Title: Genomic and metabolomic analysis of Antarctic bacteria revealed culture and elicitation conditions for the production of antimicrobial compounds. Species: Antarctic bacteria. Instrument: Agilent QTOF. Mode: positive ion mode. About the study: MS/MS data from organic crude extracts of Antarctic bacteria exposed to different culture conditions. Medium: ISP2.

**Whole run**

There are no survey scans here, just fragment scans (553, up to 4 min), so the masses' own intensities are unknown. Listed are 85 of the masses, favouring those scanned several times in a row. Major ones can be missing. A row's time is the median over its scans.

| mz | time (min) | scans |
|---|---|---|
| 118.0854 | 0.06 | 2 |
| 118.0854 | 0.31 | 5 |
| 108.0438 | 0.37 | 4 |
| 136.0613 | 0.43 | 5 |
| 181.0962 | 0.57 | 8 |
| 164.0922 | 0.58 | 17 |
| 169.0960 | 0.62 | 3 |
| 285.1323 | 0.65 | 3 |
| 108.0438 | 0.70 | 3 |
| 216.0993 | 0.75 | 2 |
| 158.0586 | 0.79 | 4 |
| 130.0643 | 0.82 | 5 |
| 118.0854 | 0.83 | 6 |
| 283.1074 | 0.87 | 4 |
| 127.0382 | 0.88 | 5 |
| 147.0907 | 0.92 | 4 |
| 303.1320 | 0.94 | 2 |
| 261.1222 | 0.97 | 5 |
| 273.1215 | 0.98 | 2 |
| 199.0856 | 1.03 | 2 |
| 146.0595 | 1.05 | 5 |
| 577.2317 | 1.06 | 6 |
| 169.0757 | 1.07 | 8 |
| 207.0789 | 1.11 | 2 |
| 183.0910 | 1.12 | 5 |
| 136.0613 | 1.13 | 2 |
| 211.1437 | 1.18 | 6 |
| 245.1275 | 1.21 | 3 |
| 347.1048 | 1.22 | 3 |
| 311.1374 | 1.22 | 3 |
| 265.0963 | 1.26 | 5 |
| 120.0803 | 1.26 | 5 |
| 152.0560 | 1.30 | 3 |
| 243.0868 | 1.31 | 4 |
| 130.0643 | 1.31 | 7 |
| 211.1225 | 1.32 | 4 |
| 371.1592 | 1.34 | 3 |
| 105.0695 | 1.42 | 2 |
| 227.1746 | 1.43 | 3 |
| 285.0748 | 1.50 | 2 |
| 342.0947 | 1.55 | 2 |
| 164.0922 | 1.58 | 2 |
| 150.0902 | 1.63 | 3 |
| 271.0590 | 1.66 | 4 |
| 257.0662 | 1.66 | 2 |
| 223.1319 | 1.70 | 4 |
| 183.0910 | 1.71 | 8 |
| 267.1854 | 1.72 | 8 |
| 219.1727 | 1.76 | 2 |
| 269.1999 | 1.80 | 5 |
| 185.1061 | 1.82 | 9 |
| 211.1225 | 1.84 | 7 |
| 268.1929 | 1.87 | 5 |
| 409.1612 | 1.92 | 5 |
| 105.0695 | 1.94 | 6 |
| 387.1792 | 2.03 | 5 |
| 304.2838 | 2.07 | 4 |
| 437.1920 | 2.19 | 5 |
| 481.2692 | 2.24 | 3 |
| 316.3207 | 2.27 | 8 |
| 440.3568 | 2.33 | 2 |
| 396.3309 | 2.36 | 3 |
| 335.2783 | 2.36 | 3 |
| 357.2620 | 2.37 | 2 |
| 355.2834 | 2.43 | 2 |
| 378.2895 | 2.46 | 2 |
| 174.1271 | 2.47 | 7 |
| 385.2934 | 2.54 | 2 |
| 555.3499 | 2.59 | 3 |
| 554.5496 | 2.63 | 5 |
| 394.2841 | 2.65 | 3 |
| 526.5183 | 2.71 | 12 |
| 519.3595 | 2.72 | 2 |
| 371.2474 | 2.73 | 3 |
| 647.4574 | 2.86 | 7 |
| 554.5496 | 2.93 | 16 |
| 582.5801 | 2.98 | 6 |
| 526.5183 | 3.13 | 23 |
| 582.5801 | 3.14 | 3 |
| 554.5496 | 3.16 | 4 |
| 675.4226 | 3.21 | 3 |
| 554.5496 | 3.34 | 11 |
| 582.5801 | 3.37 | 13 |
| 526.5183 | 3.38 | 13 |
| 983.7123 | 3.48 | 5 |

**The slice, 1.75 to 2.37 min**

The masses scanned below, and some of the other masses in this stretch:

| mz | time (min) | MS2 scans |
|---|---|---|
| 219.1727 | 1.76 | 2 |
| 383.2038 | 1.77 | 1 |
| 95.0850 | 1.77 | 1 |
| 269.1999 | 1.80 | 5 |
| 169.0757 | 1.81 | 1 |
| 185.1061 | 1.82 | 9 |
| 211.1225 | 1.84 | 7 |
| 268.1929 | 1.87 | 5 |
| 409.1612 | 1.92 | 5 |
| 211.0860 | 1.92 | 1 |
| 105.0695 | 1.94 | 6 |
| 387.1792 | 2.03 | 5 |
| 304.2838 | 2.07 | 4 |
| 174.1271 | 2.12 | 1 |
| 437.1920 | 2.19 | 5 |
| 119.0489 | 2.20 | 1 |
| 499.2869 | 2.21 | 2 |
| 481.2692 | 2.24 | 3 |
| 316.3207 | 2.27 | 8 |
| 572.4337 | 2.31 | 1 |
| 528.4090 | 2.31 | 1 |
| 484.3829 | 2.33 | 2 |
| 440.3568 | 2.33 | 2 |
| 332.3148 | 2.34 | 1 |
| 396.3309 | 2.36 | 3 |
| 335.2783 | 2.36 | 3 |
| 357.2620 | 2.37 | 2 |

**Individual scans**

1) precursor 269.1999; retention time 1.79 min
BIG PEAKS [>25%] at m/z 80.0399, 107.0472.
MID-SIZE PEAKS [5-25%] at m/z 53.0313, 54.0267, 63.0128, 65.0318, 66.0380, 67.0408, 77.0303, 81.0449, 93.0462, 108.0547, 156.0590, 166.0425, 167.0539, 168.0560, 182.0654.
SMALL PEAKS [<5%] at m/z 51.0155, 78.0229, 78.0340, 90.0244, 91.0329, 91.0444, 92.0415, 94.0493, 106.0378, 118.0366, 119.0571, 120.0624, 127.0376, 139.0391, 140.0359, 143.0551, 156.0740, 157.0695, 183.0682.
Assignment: The ion is C18H25N2+. A better scan would help confirm this. Much of the strong signal is not assigned to this ion.

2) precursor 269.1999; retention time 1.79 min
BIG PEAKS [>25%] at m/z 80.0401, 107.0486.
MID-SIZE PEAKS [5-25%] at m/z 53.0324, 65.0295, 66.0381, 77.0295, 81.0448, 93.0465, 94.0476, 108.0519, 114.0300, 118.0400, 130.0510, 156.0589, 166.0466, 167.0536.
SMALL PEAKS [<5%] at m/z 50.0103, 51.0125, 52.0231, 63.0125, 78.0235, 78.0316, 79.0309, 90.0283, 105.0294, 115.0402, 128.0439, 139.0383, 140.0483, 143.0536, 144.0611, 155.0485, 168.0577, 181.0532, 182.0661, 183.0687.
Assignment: The ion is C18H25N2+. A better scan would help confirm this. Much of the strong signal is not assigned to this ion.

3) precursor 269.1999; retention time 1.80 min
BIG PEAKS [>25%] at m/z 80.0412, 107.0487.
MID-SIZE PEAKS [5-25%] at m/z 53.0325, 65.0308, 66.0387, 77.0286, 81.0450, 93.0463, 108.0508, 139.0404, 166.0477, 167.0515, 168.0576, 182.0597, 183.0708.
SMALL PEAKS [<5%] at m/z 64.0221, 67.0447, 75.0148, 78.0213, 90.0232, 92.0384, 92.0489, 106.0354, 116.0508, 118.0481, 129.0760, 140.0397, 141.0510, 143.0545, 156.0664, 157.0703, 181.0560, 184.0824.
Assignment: The ion is C18H25N2+. A better scan would help confirm this. Much of the strong signal is not assigned to this ion.

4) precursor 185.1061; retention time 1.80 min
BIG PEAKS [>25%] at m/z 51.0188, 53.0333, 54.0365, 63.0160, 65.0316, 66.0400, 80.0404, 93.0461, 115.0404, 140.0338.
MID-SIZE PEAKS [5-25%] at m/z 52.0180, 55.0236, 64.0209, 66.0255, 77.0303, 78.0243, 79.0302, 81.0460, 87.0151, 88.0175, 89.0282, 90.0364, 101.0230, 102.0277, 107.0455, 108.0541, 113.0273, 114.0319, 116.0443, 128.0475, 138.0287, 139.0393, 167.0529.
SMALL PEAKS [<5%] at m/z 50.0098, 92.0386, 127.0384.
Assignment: The ion is C12H13N2+. A better scan would help confirm this. Much of the strong signal is not assigned to this ion.

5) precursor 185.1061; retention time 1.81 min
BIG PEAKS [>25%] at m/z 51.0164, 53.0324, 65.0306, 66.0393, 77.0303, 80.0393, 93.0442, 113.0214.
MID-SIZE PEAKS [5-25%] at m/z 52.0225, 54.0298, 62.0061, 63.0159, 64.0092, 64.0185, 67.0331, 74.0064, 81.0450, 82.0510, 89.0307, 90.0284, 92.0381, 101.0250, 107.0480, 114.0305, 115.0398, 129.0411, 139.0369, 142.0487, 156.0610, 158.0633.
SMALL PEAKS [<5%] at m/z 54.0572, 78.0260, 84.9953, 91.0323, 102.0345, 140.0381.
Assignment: The ion is C12H13N2+. A better scan would help confirm this. Much of the strong signal is not assigned to this ion.

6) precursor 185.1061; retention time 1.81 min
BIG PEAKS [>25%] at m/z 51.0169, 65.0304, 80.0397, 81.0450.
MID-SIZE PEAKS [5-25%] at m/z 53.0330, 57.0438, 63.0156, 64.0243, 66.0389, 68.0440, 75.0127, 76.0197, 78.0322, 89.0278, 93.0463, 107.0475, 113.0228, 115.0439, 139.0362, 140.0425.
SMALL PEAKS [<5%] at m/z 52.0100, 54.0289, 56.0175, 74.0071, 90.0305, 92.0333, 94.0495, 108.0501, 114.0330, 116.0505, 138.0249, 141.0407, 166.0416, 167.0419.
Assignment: The ion is C12H13N2+. A better scan would help confirm this. Much of the strong signal is not assigned to this ion.

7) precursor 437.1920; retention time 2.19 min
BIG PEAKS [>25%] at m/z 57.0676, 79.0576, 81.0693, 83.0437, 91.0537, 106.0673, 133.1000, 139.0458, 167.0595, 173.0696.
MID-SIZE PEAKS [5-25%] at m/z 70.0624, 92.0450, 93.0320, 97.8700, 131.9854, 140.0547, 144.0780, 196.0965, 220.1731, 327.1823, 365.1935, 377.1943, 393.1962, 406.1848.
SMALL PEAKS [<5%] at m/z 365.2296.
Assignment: Tentative composition C24H30NaO6+. A better scan would help confirm this. Much of the strong signal is not assigned to this ion.

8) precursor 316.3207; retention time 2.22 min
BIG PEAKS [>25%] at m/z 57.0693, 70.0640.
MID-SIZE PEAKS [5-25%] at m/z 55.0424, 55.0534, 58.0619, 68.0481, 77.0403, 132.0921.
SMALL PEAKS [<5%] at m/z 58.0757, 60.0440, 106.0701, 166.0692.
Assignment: Tentatively 2-[2-hydroxyethyl(pentadecyl)amino]ethanol, CCCCCCCCCCCCCCCN(CCO)CCO or a related isomer (C19H41NO2, [M+H]+). (p = 0.54). Class: Organonitrogen compounds.
Peak formulas, by exact mass: 70.0640: C4H8N+; 68.0481: C4H6N+; 60.0440: C2H6NO+; 57.0693: C4H9+; 55.0534: C4H7+

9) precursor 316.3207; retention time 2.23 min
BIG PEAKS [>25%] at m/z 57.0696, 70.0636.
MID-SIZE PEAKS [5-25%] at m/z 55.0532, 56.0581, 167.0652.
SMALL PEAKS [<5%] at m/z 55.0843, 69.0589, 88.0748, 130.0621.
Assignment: Tentatively 2-[2-hydroxyethyl(pentadecyl)amino]ethanol, CCCCCCCCCCCCCCCN(CCO)CCO or a related isomer (C19H41NO2, [M+H]+). (p = 0.55). Class: Organonitrogen compounds.
Peak formulas, by exact mass: 70.0636: C4H8N+; 57.0696: C4H9+; 55.0532: C4H7+

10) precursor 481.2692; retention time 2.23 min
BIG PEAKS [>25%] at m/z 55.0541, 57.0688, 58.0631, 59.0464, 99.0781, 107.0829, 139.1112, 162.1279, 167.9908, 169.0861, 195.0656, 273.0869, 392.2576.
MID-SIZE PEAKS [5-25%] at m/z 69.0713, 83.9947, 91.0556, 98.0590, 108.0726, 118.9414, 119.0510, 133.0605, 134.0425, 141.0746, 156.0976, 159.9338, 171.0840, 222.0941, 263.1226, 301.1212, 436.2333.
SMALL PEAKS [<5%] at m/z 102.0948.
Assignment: Tentative composition C24H43NaO6P+. This ion alone may not settle the call.

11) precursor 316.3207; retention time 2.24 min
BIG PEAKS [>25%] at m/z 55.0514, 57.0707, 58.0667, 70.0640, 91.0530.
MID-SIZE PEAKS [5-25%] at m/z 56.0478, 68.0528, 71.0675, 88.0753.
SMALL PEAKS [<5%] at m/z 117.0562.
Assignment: Tentatively 2-[2-hydroxyethyl(pentadecyl)amino]ethanol, CCCCCCCCCCCCCCCN(CCO)CCO or a related isomer (C19H41NO2, [M+H]+). (p = 0.53). Class: Organonitrogen compounds.
Peak formulas, by exact mass: 88.0753: C4H10NO+; 70.0640: C4H8N+; 57.0707: C4H9+; 56.0478: C3H6N+

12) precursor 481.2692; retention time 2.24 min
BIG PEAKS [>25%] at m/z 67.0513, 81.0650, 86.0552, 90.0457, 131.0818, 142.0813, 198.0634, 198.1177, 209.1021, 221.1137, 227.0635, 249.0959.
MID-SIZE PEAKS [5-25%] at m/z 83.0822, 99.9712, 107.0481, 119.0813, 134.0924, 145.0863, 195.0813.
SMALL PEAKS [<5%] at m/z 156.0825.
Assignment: Tentative composition C24H43NaO6P+. This ion alone may not settle the call. (p = 0.63).
Peak formulas, by exact mass: 221.1137: C11H18NaO3+; 195.0813: C14H11O+; 145.0863: C7H13O3+; 107.0481: C7H7O+

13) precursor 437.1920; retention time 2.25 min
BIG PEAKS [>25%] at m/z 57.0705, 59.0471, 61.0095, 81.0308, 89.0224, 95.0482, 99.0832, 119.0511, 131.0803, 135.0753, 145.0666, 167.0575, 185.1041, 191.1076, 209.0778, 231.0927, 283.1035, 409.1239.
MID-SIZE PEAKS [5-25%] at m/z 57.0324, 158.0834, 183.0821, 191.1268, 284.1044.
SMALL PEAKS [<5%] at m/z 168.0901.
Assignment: Tentative composition C24H30NaO6+. A better scan would help confirm this. Much of the strong signal is not assigned to this ion.

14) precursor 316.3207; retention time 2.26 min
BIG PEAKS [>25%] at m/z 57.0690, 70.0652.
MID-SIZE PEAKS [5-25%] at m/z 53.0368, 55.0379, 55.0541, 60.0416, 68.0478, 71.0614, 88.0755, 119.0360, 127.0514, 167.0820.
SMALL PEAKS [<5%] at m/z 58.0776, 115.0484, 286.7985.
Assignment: Tentatively 2-[2-hydroxyethyl(pentadecyl)amino]ethanol, CCCCCCCCCCCCCCCN(CCO)CCO or a related isomer (C19H41NO2, [M+H]+). (p = 0.54). Class: Organonitrogen compounds.
Peak formulas, by exact mass: 88.0755: C4H10NO+; 70.0652: C4H8N+; 68.0478: C4H6N+; 57.0690: C4H9+; 55.0541: C4H7+; 53.0368: C4H5+

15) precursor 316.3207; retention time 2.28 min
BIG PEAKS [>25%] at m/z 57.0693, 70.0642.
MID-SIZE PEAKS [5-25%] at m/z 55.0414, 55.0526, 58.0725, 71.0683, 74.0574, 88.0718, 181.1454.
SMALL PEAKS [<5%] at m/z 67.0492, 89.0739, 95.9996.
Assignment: Tentatively 2-[2-hydroxyethyl(pentadecyl)amino]ethanol, CCCCCCCCCCCCCCCN(CCO)CCO or a related isomer (C19H41NO2, [M+H]+). (p = 0.54). Class: Organonitrogen compounds.
Peak formulas, by exact mass: 70.0642: C4H8N+; 57.0693: C4H9+; 55.0526: C4H7+

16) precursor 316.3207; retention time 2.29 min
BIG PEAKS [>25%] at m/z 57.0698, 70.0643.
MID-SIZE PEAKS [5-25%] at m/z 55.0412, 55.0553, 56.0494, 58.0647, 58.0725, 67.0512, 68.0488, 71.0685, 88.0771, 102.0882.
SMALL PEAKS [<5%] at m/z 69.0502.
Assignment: Tentatively 2-[2-hydroxyethyl(pentadecyl)amino]ethanol, CCCCCCCCCCCCCCCN(CCO)CCO or a related isomer (C19H41NO2, [M+H]+). (p = 0.55). Class: Organonitrogen compounds.
Peak formulas, by exact mass: 70.0643: C4H8N+; 68.0488: C4H6N+; 58.0647: C3H8N+; 57.0698: C4H9+; 56.0494: C3H6N+; 55.0553: C4H7+

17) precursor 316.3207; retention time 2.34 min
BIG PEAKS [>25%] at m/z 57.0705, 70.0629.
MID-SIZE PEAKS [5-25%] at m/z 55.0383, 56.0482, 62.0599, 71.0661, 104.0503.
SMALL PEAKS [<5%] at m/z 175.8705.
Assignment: Tentative composition C19H42NO2+. A better scan would help confirm this. Much of the strong signal is not assigned to this ion.

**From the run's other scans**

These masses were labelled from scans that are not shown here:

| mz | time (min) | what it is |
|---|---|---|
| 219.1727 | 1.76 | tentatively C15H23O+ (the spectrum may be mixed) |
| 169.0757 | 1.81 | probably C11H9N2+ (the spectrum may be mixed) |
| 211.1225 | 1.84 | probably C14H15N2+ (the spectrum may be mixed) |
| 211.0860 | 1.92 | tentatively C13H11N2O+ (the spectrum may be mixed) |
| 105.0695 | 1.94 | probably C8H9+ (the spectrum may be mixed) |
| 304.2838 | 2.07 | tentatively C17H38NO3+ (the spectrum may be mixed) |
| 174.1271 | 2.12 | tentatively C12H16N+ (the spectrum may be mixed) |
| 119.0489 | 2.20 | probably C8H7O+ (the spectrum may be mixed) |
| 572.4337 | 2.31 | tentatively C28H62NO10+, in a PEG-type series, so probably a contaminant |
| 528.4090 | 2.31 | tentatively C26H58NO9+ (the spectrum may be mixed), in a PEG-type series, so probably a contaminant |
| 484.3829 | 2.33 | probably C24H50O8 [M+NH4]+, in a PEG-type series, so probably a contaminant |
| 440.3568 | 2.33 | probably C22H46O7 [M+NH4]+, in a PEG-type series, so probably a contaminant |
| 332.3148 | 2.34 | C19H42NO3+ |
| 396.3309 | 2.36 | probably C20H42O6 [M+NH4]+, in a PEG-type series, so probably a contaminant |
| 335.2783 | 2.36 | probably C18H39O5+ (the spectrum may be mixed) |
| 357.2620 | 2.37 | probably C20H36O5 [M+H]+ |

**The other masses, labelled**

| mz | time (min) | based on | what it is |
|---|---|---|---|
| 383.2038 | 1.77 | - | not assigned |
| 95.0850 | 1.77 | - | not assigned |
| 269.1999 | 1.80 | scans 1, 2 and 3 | probably C18H25N2+ (the spectrum may be mixed) |
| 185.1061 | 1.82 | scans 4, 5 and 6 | probably C12H13N2+ (the spectrum may be mixed) |
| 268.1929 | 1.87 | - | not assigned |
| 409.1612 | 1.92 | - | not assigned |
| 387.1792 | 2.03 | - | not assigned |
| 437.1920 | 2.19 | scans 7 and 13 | tentatively C24H30NaO6+ (the spectrum may be mixed) |
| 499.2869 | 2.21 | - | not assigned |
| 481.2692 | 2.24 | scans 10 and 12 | tentatively C24H43NaO6P+ |
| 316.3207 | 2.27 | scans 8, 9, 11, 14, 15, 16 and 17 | tentatively 2-[2-hydroxyethyl(pentadecyl)amino]ethanol or an isomer, C19H41NO2 [M+H]+, usually a lab contaminant |